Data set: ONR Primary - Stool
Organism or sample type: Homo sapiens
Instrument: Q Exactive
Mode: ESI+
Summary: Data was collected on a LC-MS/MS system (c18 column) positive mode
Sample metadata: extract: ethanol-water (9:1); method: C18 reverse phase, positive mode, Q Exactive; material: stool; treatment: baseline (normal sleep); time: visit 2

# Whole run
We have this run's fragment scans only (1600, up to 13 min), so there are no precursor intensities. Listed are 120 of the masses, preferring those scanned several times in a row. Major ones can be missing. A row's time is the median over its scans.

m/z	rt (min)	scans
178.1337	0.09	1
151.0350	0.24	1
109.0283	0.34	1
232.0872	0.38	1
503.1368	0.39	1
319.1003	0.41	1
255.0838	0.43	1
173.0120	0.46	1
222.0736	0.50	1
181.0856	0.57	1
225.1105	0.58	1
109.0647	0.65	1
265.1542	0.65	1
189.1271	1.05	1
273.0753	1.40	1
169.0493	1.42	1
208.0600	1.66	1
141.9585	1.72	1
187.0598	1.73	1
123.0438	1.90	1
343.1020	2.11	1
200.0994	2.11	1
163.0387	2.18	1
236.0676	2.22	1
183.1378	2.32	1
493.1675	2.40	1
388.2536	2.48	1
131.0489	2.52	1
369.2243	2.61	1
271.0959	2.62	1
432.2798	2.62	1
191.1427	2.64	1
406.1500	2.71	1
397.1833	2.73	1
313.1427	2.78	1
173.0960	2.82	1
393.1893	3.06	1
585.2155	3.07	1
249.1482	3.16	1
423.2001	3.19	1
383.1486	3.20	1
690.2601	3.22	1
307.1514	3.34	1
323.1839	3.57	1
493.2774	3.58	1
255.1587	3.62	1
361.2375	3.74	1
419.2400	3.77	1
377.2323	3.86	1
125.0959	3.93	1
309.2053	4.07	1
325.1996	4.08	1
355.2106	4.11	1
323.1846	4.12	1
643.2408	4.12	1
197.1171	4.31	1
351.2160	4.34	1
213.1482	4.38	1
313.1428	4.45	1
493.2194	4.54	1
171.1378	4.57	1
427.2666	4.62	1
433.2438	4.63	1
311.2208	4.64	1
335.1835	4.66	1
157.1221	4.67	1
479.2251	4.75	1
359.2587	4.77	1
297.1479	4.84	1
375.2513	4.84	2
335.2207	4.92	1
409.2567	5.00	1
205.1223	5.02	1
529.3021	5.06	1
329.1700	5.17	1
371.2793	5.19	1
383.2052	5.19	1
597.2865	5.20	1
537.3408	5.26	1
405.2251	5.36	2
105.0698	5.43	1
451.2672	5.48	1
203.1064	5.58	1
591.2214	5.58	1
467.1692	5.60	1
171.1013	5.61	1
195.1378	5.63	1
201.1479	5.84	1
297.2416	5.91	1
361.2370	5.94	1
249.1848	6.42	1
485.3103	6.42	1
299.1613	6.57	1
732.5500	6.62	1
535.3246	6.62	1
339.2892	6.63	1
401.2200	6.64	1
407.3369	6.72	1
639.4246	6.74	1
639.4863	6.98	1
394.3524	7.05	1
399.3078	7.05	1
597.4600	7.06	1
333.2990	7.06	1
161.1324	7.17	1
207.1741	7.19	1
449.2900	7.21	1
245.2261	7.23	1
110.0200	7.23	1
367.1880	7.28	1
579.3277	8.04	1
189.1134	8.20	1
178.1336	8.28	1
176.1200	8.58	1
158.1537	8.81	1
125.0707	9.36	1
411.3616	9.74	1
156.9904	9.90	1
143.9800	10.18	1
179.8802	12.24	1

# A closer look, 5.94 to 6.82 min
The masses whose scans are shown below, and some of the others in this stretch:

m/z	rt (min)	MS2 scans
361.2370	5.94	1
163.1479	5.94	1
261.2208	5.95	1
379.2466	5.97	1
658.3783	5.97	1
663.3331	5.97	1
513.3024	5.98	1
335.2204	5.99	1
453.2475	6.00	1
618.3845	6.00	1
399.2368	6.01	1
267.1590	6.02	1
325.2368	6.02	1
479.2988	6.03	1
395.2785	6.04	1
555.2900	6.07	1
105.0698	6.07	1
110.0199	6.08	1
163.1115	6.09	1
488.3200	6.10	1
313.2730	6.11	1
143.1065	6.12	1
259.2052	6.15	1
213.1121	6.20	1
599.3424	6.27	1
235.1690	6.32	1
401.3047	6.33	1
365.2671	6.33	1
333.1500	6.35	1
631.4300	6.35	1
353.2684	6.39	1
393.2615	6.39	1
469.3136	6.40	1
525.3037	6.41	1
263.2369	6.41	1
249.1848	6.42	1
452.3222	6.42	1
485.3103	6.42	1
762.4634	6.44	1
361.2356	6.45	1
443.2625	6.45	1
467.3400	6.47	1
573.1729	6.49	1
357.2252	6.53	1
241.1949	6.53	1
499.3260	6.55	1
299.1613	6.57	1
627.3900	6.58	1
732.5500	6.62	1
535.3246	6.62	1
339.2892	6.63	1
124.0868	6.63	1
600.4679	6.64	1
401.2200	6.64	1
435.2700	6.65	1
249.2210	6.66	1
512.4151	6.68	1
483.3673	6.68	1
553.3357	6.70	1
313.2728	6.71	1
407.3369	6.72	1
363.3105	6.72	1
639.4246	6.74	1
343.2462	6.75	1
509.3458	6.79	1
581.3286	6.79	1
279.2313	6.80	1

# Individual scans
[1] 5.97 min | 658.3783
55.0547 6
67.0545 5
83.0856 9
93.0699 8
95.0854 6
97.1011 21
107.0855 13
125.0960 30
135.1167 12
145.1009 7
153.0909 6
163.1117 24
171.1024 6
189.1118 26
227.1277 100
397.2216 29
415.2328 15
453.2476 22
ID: Ion C33H56NO12+, likely [M+NH4]+ of C33H52O12; structure open. This scan alone may not settle the call.
Assigned peaks: m/z 55.0547 C4H7+; m/z 67.0545 C5H7+; m/z 83.0856 C6H11+; m/z 93.0699 C7H9+; m/z 95.0854 C7H11+; m/z 97.1011 C7H13+; m/z 107.0855 C8H11+; m/z 125.0960 C8H13O+; m/z 135.1167 C10H15+; m/z 145.1009 C11H13+; m/z 153.0909 C9H13O2+; m/z 163.1117 C11H15O+; m/z 171.1024 C9H15O3+; m/z 189.1118 C9H17O4+; m/z 227.1277 C12H19O4+; m/z 397.2216 C21H33O7+; m/z 415.2328 C21H35O8+; m/z 453.2476 C24H37O8+

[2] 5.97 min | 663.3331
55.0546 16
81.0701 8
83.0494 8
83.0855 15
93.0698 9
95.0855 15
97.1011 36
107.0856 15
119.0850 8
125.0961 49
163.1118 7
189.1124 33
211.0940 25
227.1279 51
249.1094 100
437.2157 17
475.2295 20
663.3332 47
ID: Comes out with scan 1, and the two masses fit one molecule, C33H52O12, as [M+NH4]+ there and [M+Na]+ here. So this ion is probably C33H52NaO12+.
Assigned peaks: m/z 55.0546 C4H7+; m/z 81.0701 C6H9+; m/z 83.0494 C5H7O+; m/z 83.0855 C6H11+; m/z 93.0698 C7H9+; m/z 95.0855 C7H11+; m/z 97.1011 C7H13+; m/z 107.0856 C8H11+; m/z 119.0850 C9H11+; m/z 125.0961 C8H13O+; m/z 163.1118 C11H15O+; m/z 189.1124 C9H17O4+; m/z 211.0940 C9H16NaO4+; m/z 227.1279 C12H19O4+; m/z 249.1094 C12H18NaO4+; m/z 475.2295 C24H36NaO8+ (loss of C9H16O4); m/z 663.3332 C33H52NaO12+ (precursor)

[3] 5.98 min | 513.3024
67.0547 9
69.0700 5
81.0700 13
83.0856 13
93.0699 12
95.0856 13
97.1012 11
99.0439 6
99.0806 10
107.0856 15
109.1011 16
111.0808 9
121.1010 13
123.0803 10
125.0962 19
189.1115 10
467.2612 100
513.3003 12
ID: Ion formula probably C25H46NaO9+.
Assigned peaks: m/z 67.0547 C5H7+; m/z 69.0700 C5H9+; m/z 81.0700 C6H9+; m/z 83.0856 C6H11+; m/z 93.0699 C7H9+; m/z 95.0856 C7H11+; m/z 97.1012 C7H13+; m/z 99.0439 C5H7O2+; m/z 99.0806 C6H11O+; m/z 107.0856 C8H11+; m/z 109.1011 C8H13+; m/z 111.0808 C7H11O+; m/z 121.1010 C9H13+; m/z 123.0803 C8H11O+; m/z 125.0962 C8H13O+; m/z 189.1115 C9H17O4+; m/z 467.2612 C23H40NaO8+ (loss of C2H6O); m/z 513.3003 C25H46NaO9+ (precursor)

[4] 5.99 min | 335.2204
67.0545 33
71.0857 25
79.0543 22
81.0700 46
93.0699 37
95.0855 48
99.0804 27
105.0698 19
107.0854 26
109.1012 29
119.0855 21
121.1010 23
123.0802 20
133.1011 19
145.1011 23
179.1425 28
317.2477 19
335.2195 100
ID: Ion C18H32NaO4+, likely [M+Na]+ of C18H32O4; structure open.
Assigned peaks: m/z 67.0545 C5H7+; m/z 71.0857 C5H11+; m/z 79.0543 C6H7+; m/z 81.0700 C6H9+; m/z 93.0699 C7H9+; m/z 95.0855 C7H11+; m/z 99.0804 C6H11O+; m/z 105.0698 C8H9+; m/z 107.0854 C8H11+; m/z 109.1012 C8H13+; m/z 119.0855 C9H11+; m/z 121.1010 C9H13+; m/z 123.0802 C8H11O+; m/z 133.1011 C10H13+; m/z 145.1011 C11H13+; m/z 179.1425 C12H19O+ (loss of C6H13NaO3); m/z 335.2195 C18H32NaO4+ (precursor)

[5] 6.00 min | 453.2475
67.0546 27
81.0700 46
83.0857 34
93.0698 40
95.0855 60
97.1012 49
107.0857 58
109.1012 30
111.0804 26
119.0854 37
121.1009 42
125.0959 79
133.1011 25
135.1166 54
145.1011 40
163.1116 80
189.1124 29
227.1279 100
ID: Possibly a dimer of the ion at 227.1279. Tentative formulas, best first: C24H37O8+ 0.89. If C24H37O8+: fragments: 227.1279 C12H19O4+, 189.1124 C9H17O4+, 163.1116 C11H15O+, 145.1011 C11H13+, 135.1166 C10H15+, 133.1011 C10H13+, 125.0959 C8H13O+, 121.1009 C9H13+, 119.0854 C9H11+, 111.0804 C7H11O+, 109.1012 C8H13+, 107.0857 C8H11+, 97.1012 C7H13+, 95.0855 C7H11+, 93.0698 C7H9+, 83.0857 C6H11+, 81.0700 C6H9+, 67.0546 C5H7+. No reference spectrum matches.

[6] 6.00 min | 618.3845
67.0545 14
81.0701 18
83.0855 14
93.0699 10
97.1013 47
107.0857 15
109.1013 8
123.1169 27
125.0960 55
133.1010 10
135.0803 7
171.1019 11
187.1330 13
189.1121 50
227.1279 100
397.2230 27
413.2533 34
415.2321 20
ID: Ion formula probably C31H56NO11+.
Assigned peaks: m/z 67.0545 C5H7+; m/z 81.0701 C6H9+; m/z 83.0855 C6H11+; m/z 93.0699 C7H9+; m/z 97.1013 C7H13+; m/z 107.0857 C8H11+; m/z 109.1013 C8H13+; m/z 123.1169 C9H15+; m/z 125.0960 C8H13O+; m/z 133.1010 C10H13+; m/z 135.0803 C9H11O+; m/z 171.1019 C9H15O3+; m/z 187.1330 C10H19O3+; m/z 189.1121 C9H17O4+; m/z 227.1279 C12H19O4+; m/z 397.2230 C21H33O7+; m/z 413.2533 C22H37O7+; m/z 415.2321 C21H35O8+

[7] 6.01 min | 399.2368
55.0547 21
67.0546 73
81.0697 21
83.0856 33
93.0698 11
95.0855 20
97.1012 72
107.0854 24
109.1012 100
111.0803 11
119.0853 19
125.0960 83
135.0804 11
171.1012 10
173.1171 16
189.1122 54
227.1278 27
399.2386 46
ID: Ion C21H35O7+, likely [M+H]+ of C21H34O7; structure open.
Assigned peaks: m/z 55.0547 C4H7+; m/z 67.0546 C5H7+; m/z 81.0697 C6H9+; m/z 83.0856 C6H11+; m/z 93.0698 C7H9+; m/z 95.0855 C7H11+; m/z 97.1012 C7H13+; m/z 107.0854 C8H11+; m/z 109.1012 C8H13+; m/z 111.0803 C7H11O+; m/z 119.0853 C9H11+; m/z 125.0960 C8H13O+; m/z 135.0804 C9H11O+; m/z 171.1012 C9H15O3+; m/z 173.1171 C9H17O3+; m/z 189.1122 C9H17O4+; m/z 227.1278 C12H19O4+ (loss of C9H16O3); m/z 399.2386 C21H35O7+ (precursor)

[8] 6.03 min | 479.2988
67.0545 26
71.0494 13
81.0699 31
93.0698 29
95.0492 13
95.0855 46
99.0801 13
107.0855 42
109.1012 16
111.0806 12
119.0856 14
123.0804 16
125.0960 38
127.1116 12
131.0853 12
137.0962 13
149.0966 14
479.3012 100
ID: Fragments with one fitting formula: 137.0962 C9H13O+, 131.0853 C10H11+, 127.1116 C8H15O+, 125.0960 C8H13O+, 123.0804 C8H11O+, 119.0856 C9H11+, 111.0806 C7H11O+, 109.1012 C8H13+, 107.0855 C8H11+, 99.0801 C6H11O+, 95.0855 C7H11+, 95.0492 C6H7O+, 93.0698 C7H9+, 81.0699 C6H9+, 71.0494 C4H7O+, 67.0545 C5H7+. Tentative formulas, best first: C27H43O7+ 0.49. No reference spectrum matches. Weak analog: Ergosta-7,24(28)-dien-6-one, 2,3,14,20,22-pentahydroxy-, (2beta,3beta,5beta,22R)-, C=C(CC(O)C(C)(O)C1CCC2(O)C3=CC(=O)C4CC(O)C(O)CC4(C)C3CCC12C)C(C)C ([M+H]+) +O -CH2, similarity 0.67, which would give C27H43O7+.

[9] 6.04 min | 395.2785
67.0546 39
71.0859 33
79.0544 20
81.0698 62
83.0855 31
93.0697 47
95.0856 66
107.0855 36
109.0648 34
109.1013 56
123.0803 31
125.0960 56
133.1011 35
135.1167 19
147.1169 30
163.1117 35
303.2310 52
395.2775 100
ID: Composition C23H39O5+; not identified further. This scan alone may not settle the call.
Assigned peaks: m/z 67.0546 C5H7+; m/z 71.0859 C5H11+; m/z 79.0544 C6H7+; m/z 81.0698 C6H9+; m/z 83.0855 C6H11+; m/z 93.0697 C7H9+; m/z 95.0856 C7H11+; m/z 107.0855 C8H11+; m/z 109.0648 C7H9O+; m/z 109.1013 C8H13+; m/z 123.0803 C8H11O+; m/z 125.0960 C8H13O+; m/z 133.1011 C10H13+; m/z 135.1167 C10H15+; m/z 147.1169 C11H15+; m/z 163.1117 C11H15O+; m/z 303.2310 C20H31O2+ (loss of C3H8O3); m/z 395.2775 C23H39O5+ (precursor)

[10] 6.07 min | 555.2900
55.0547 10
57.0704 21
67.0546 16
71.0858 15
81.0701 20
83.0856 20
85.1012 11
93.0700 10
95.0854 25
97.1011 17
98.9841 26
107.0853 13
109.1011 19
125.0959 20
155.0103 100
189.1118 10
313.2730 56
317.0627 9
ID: Probably LPI 16:0, C25H49O12P, as [M+H-H2O]+.
Assigned peaks: m/z 55.0547 C4H7+; m/z 57.0704 C4H9+; m/z 67.0546 C5H7+; m/z 71.0858 C5H11+; m/z 81.0701 C6H9+; m/z 83.0856 C6H11+; m/z 85.1012 C6H13+; m/z 93.0700 C7H9+; m/z 95.0854 C7H11+; m/z 97.1011 C7H13+; m/z 98.9841 H4O4P+; m/z 107.0853 C8H11+; m/z 109.1011 C8H13+; m/z 125.0959 C8H13O+; m/z 155.0103 C3H8O5P+; m/z 189.1118 C9H17O4+; m/z 313.2730 C19H37O3+; m/z 317.0627 C9H18O10P+

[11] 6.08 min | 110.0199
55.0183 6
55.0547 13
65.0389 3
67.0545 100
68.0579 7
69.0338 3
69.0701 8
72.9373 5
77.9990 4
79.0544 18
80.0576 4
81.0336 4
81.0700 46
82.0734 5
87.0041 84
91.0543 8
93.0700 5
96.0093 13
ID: Fragments with one fitting formula: 55.0183 C3H3O+. No formula scored well. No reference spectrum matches.

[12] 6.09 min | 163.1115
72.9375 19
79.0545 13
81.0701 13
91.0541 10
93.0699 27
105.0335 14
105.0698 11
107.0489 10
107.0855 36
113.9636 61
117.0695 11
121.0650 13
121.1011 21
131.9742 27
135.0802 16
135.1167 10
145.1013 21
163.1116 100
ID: Composition C11H15O+; not identified further.
Assigned peaks: m/z 79.0545 C6H7+ (loss of C5H8O); m/z 81.0701 C6H9+ (loss of C5H6O); m/z 91.0541 C7H7+ (loss of C4H8O); m/z 93.0699 C7H9+ (loss of C4H6O); m/z 105.0335 C7H5O+ (loss of C4H10); m/z 105.0698 C8H9+ (loss of C3H6O); m/z 107.0489 C7H7O+ (loss of C4H8); m/z 107.0855 C8H11+ (loss of C3H4O); m/z 117.0695 C9H9+ (loss of C2H6O); m/z 121.0650 C8H9O+ (loss of C3H6); m/z 121.1011 C9H13+ (loss of C2H2O); m/z 135.0802 C9H11O+ (loss of C2H4); m/z 135.1167 C10H15+ (loss of CO); m/z 145.1013 C11H13+ (loss of H2O); m/z 163.1116 C11H15O+ (precursor)

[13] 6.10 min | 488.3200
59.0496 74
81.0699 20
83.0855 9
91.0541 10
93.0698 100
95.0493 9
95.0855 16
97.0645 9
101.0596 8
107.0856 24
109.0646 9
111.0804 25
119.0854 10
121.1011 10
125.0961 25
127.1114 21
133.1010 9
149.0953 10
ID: Fragments with one fitting formula: 133.1010 C10H13+, 127.1114 C8H15O+, 125.0961 C8H13O+, 121.1011 C9H13+, 119.0854 C9H11+, 111.0804 C7H11O+, 109.0646 C7H9O+, 107.0856 C8H11+, 101.0596 C5H9O2+, 97.0645 C6H9O+, 95.0855 C7H11+, 95.0493 C6H7O+, 93.0698 C7H9+, 91.0541 C7H7+, 83.0855 C6H11+, 81.0699 C6H9+, 59.0496 C3H7O+. Tentative formulas, best first: C25H46NO8+ 0.33. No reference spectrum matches. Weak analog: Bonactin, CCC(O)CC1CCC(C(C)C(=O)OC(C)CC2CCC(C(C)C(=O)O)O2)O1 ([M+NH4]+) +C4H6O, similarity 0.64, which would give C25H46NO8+.

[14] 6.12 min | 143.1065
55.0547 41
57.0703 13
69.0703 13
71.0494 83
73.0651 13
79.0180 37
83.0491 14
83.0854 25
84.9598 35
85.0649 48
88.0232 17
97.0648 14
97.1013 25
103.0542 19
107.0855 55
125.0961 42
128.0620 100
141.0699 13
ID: Composition C8H15O2+; not identified further.
Assigned peaks: m/z 55.0547 C4H7+ (loss of C4H8O2); m/z 57.0703 C4H9+ (loss of C4H6O2); m/z 69.0703 C5H9+ (loss of C3H6O2); m/z 71.0494 C4H7O+ (loss of C4H8O); m/z 73.0651 C4H9O+ (loss of C4H6O); m/z 83.0491 C5H7O+ (loss of C3H8O); m/z 83.0854 C6H11+ (loss of C2H4O2); m/z 85.0649 C5H9O+ (loss of C3H6O); m/z 97.0648 C6H9O+ (loss of C2H6O); m/z 97.1013 C7H13+ (loss of CH2O2); m/z 107.0855 C8H11+ (loss of 2 H2O); m/z 125.0961 C8H13O+ (loss of H2O)

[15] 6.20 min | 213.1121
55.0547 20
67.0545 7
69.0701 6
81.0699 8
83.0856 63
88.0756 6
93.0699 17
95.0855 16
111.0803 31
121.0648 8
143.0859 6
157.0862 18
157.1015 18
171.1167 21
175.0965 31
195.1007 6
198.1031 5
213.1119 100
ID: Ion C11H17O4+, likely [M+H]+ of C11H16O4; structure open.
Structure candidates, most likely first: 8-oxo-8-prop-2-ynoxyoctanoic acid, C#CCOC(=O)CCCCCCC(=O)O as [M+H]+ 29%; 8-(oxiran-2-ylmethoxy)-8-oxooctanoic acid, O=C(O)CCCCCCC(=O)OCC1CO1 as [M+H-H2O]+ 7%; not listed 64%
Assigned peaks: m/z 55.0547 C4H7+ (loss of C7H10O4); m/z 67.0545 C5H7+ (loss of C6H10O4); m/z 69.0701 C5H9+ (loss of C6H8O4); m/z 81.0699 C6H9+ (loss of C5H8O4); m/z 83.0856 C6H11+ (loss of C5H6O4); m/z 93.0699 C7H9+ (loss of C4H8O4); m/z 95.0855 C7H11+ (loss of C4H6O4); m/z 111.0803 C7H11O+ (loss of C4H6O3); m/z 121.0648 C8H9O+ (loss of C3H8O3); m/z 157.0862 C8H13O3+ (loss of C3H4O); m/z 175.0965 C8H15O4+ (loss of C3H2); m/z 195.1007 C11H15O3+ (loss of H2O); m/z 213.1119 C11H17O4+ (precursor)

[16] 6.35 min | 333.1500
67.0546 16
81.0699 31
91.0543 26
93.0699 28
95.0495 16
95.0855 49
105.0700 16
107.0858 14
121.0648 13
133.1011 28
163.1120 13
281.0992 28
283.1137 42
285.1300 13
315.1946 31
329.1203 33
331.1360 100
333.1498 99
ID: Fragments with one fitting formula: 163.1120 C11H15O+, 133.1011 C10H13+, 121.0648 C8H9O+, 107.0858 C8H11+, 105.0700 C8H9+, 95.0855 C7H11+, 95.0495 C6H7O+, 93.0699 C7H9+, 91.0543 C7H7+, 81.0699 C6H9+, 67.0546 C5H7+. Possible markers: 91.0543 (benzyl or tropylium). No formula scored well. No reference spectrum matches.

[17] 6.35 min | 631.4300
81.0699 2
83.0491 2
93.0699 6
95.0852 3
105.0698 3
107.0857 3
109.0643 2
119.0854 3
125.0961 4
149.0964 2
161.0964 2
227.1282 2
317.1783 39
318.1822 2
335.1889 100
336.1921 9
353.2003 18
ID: Fragments with one fitting formula: 93.0699 C7H9+. Tentative formulas, best first: C36H59N2O7+ 0.12. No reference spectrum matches.

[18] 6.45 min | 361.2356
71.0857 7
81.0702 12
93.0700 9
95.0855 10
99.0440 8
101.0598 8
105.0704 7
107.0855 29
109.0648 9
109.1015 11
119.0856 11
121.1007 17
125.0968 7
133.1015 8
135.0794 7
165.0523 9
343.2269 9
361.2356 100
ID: Fragments with one fitting formula: 133.1015 C10H13+, 121.1007 C9H13+, 119.0856 C9H11+, 109.1015 C8H13+, 109.0648 C7H9O+, 107.0855 C8H11+, 101.0598 C5H9O2+, 99.0440 C5H7O2+, 95.0855 C7H11+, 93.0700 C7H9+, 81.0702 C6H9+, 71.0857 C5H11+. No formula scored well. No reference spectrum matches. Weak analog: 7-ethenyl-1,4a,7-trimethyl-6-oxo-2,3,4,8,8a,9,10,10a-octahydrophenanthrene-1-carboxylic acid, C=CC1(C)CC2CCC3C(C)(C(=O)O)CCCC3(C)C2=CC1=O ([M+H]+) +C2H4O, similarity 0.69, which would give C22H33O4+.

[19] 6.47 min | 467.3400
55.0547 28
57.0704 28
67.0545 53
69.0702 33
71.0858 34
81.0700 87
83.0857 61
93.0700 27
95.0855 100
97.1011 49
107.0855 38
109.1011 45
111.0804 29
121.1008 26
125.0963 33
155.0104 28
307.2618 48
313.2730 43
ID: Fragments with one fitting formula: 125.0963 C8H13O+, 121.1008 C9H13+, 111.0804 C7H11O+, 109.1011 C8H13+, 107.0855 C8H11+, 97.1011 C7H13+, 95.0855 C7H11+, 93.0700 C7H9+, 83.0857 C6H11+, 81.0700 C6H9+, 71.0858 C5H11+, 69.0702 C5H9+, 67.0545 C5H7+. No formula scored well. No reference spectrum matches.

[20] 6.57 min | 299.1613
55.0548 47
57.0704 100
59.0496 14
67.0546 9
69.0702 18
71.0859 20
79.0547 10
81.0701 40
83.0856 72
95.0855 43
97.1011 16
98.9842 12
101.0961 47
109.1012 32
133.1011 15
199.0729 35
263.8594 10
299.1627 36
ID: [M+H]+ of C12H27O6P, probably Bis(2-butoxyethyl) hydrogen phosphate, CCCCOCCOP(=O)(O)OCCOCCCC. Class: Organic phosphoric acids and derivatives.
Structure candidates for C12H27O6P [M+H]+, most likely first: Bis(2-butoxyethyl) hydrogen phosphate, CCCCOCCOP(=O)(O)OCCOCCCC 77%; bis[2-(2-methylpropoxy)ethyl] hydrogen phosphate, CC(C)COCCOP(=O)(O)OCCOCC(C)C 5%; not listed 18%
Assigned peaks: m/z 55.0548 C4H7+; m/z 57.0704 C4H9+; m/z 59.0496 C3H7O+; m/z 67.0546 C5H7+; m/z 69.0702 C5H9+; m/z 71.0859 C5H11+; m/z 79.0547 C6H7+; m/z 81.0701 C6H9+; m/z 83.0856 C6H11+; m/z 95.0855 C7H11+; m/z 97.1011 C7H13+; m/z 98.9842 H4O4P+; m/z 101.0961 C6H13O+ (loss of C6H15O5P); m/z 109.1012 C8H13+; m/z 133.1011 C10H13+; m/z 199.0729 C6H16O5P+ (loss of C6H12O); m/z 299.1627 C12H28O6P+ (precursor)

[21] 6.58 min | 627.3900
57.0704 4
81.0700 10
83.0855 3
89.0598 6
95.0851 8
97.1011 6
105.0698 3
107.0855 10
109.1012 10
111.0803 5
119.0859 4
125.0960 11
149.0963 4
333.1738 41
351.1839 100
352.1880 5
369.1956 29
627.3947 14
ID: Fragments with one fitting formula: 125.0960 C8H13O+, 109.1012 C8H13+, 107.0855 C8H11+, 97.1011 C7H13+, 95.0851 C7H11+, 89.0598 C4H9O2+, 81.0700 C6H9+. No formula scored well. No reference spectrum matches.

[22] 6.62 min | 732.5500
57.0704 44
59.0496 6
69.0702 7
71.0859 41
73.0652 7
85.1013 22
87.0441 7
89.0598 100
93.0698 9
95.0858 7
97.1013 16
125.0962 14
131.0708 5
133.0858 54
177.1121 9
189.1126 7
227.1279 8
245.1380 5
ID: Fragments with one fitting formula: 133.0858 C6H13O3+, 125.0962 C8H13O+, 97.1013 C7H13+, 95.0858 C7H11+, 93.0698 C7H9+, 89.0598 C4H9O2+, 87.0441 C4H7O2+, 85.1013 C6H13+, 73.0652 C4H9O+, 71.0859 C5H11+, 69.0702 C5H9+, 59.0496 C3H7O+. Possible markers: 133.0858 (polyethylene glycol unit), 89.0598 (polyethylene glycol unit). No formula scored well. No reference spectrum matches.

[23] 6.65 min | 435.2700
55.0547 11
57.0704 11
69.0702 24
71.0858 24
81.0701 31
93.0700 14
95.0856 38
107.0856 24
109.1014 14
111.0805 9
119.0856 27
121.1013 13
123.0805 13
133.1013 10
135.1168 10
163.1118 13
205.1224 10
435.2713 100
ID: Ion formula probably C23H40NaO6+. This ion alone may not settle the call.
Assigned peaks: m/z 55.0547 C4H7+; m/z 57.0704 C4H9+; m/z 69.0702 C5H9+; m/z 71.0858 C5H11+; m/z 81.0701 C6H9+; m/z 93.0700 C7H9+; m/z 95.0856 C7H11+; m/z 107.0856 C8H11+; m/z 109.1014 C8H13+; m/z 111.0805 C7H11O+; m/z 119.0856 C9H11+; m/z 121.1013 C9H13+; m/z 123.0805 C8H11O+; m/z 133.1013 C10H13+; m/z 135.1168 C10H15+; m/z 163.1118 C11H15O+; m/z 205.1224 C13H17O2+; m/z 435.2713 C23H40NaO6+ (precursor)

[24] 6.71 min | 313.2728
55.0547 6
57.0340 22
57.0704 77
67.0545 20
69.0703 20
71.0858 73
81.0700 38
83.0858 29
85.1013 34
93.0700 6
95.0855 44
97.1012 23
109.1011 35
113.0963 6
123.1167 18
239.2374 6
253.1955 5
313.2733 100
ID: Probably MG 16:0, C19H38O4, as [M+H-H2O]+.
Assigned peaks: m/z 55.0547 C4H7+; m/z 57.0340 C3H5O+; m/z 57.0704 C4H9+; m/z 67.0545 C5H7+; m/z 69.0703 C5H9+; m/z 71.0858 C5H11+; m/z 81.0700 C6H9+; m/z 83.0858 C6H11+; m/z 85.1013 C6H13+; m/z 93.0700 C7H9+; m/z 95.0855 C7H11+; m/z 97.1012 C7H13+; m/z 109.1011 C8H13+; m/z 113.0963 C7H13O+; m/z 123.1167 C9H15+ (loss of C10H22O3); m/z 239.2374 C16H31O+ (loss of C3H6O2); m/z 313.2733 C19H37O3+ (precursor)

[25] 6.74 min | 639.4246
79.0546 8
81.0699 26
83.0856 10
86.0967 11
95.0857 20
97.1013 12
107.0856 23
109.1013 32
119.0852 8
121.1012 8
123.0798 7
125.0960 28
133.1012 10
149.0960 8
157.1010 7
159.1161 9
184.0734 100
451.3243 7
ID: Fragments with one fitting formula: 157.1010 C12H13+, 149.0960 C10H13O+, 133.1012 C10H13+, 125.0960 C8H13O+, 121.1012 C9H13+, 119.0852 C9H11+, 109.1013 C8H13+, 107.0856 C8H11+, 97.1013 C7H13+, 95.0857 C7H11+, 86.0967 C5H12N+, 83.0856 C6H11+, 81.0699 C6H9+, 79.0546 C6H7+. No formula scored well. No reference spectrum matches.

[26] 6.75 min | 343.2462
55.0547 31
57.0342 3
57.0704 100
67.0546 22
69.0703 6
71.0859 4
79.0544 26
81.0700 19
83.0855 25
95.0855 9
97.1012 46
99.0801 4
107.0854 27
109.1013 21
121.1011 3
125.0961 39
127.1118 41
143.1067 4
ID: Ion formula probably C19H35O5+.
Assigned peaks: m/z 55.0547 C4H7+; m/z 57.0704 C4H9+; m/z 67.0546 C5H7+; m/z 69.0703 C5H9+; m/z 79.0544 C6H7+; m/z 81.0700 C6H9+; m/z 83.0855 C6H11+; m/z 95.0855 C7H11+; m/z 97.1012 C7H13+; m/z 99.0801 C6H11O+; m/z 107.0854 C8H11+; m/z 109.1013 C8H13+; m/z 125.0961 C8H13O+; m/z 127.1118 C8H15O+; m/z 143.1067 C8H15O2+

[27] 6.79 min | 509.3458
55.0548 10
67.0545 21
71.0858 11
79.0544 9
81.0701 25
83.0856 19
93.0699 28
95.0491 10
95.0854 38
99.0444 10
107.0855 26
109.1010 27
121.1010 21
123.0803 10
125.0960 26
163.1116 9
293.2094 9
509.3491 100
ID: Ion C29H49O7+; neutral C29H48O7, RDBE 6; structure open.
Assigned peaks: m/z 55.0548 C4H7+; m/z 67.0545 C5H7+; m/z 71.0858 C5H11+; m/z 79.0544 C6H7+; m/z 81.0701 C6H9+; m/z 83.0856 C6H11+; m/z 93.0699 C7H9+; m/z 95.0491 C6H7O+; m/z 95.0854 C7H11+; m/z 99.0444 C5H7O2+; m/z 107.0855 C8H11+; m/z 109.1010 C8H13+; m/z 121.1010 C9H13+; m/z 123.0803 C8H11O+; m/z 125.0960 C8H13O+; m/z 163.1116 C11H15O+; m/z 509.3491 C29H49O7+ (precursor)

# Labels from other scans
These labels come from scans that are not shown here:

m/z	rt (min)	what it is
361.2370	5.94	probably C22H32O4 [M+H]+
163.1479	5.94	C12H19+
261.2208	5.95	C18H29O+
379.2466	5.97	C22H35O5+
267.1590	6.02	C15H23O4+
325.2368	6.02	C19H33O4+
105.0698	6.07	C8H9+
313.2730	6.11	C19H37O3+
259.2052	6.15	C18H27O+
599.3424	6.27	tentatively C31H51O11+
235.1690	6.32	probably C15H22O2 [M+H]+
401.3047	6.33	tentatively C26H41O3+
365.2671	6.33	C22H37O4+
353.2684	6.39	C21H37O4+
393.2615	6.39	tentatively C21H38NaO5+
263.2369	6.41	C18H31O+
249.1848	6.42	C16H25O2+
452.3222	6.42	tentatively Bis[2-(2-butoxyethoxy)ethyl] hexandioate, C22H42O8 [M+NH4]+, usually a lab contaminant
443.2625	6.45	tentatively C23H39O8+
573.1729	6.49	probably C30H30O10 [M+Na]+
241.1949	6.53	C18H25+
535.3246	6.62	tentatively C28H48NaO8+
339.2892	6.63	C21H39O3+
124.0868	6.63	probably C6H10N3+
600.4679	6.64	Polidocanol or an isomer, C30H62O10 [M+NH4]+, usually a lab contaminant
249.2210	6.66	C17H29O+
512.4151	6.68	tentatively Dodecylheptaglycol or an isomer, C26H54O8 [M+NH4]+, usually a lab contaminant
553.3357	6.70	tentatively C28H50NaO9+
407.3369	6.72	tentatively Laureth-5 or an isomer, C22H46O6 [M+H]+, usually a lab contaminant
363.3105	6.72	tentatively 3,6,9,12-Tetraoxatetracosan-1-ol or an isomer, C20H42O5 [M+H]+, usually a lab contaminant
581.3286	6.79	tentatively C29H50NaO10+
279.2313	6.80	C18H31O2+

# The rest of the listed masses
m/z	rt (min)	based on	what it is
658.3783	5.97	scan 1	probably C33H52O12 [M+NH4]+
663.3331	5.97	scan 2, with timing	probably [M+Na]+ of the molecule that gives 658.3783 (C33H52O12)
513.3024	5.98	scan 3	tentatively C25H46NaO9+
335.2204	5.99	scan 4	probably C18H32O4 [M+Na]+
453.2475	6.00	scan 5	unassigned
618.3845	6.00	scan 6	tentatively C31H56NO11+
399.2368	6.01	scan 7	probably C21H34O7 [M+H]+
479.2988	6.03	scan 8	unassigned
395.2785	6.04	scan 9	probably C23H39O5+
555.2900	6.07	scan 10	likely LPI 16:0, C25H49O12P [M+H-H2O]+
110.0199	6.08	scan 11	unassigned
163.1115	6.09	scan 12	C11H15O+
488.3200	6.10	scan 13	unassigned
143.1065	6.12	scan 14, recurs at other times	C8H15O2+ (perhaps background, or a peak's tail)
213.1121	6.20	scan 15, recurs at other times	probably C11H16O4 [M+H]+ (perhaps background, or a peak's tail)
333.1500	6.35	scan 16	unassigned
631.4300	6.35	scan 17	unassigned
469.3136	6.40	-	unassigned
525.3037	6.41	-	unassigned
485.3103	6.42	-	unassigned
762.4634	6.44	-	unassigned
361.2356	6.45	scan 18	unassigned
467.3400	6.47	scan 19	unassigned
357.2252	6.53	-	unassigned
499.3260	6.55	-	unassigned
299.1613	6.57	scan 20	likely Bis(2-butoxyethyl) hydrogen phosphate, C12H27O6P [M+H]+, usually a lab contaminant
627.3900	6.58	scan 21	unassigned
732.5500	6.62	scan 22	unassigned
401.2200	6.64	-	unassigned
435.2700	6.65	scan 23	tentatively C23H40NaO6+
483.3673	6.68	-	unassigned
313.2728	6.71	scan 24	likely MG 16:0, C19H38O4 [M+H-H2O]+
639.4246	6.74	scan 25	unassigned
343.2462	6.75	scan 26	tentatively C19H35O5+
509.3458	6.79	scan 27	C29H49O7+

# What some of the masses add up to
- At 5.97 min, 2 masses probably come from one molecule, C33H52O12: 658.3783 [M+NH4]+ and 663.3331 [M+Na]+.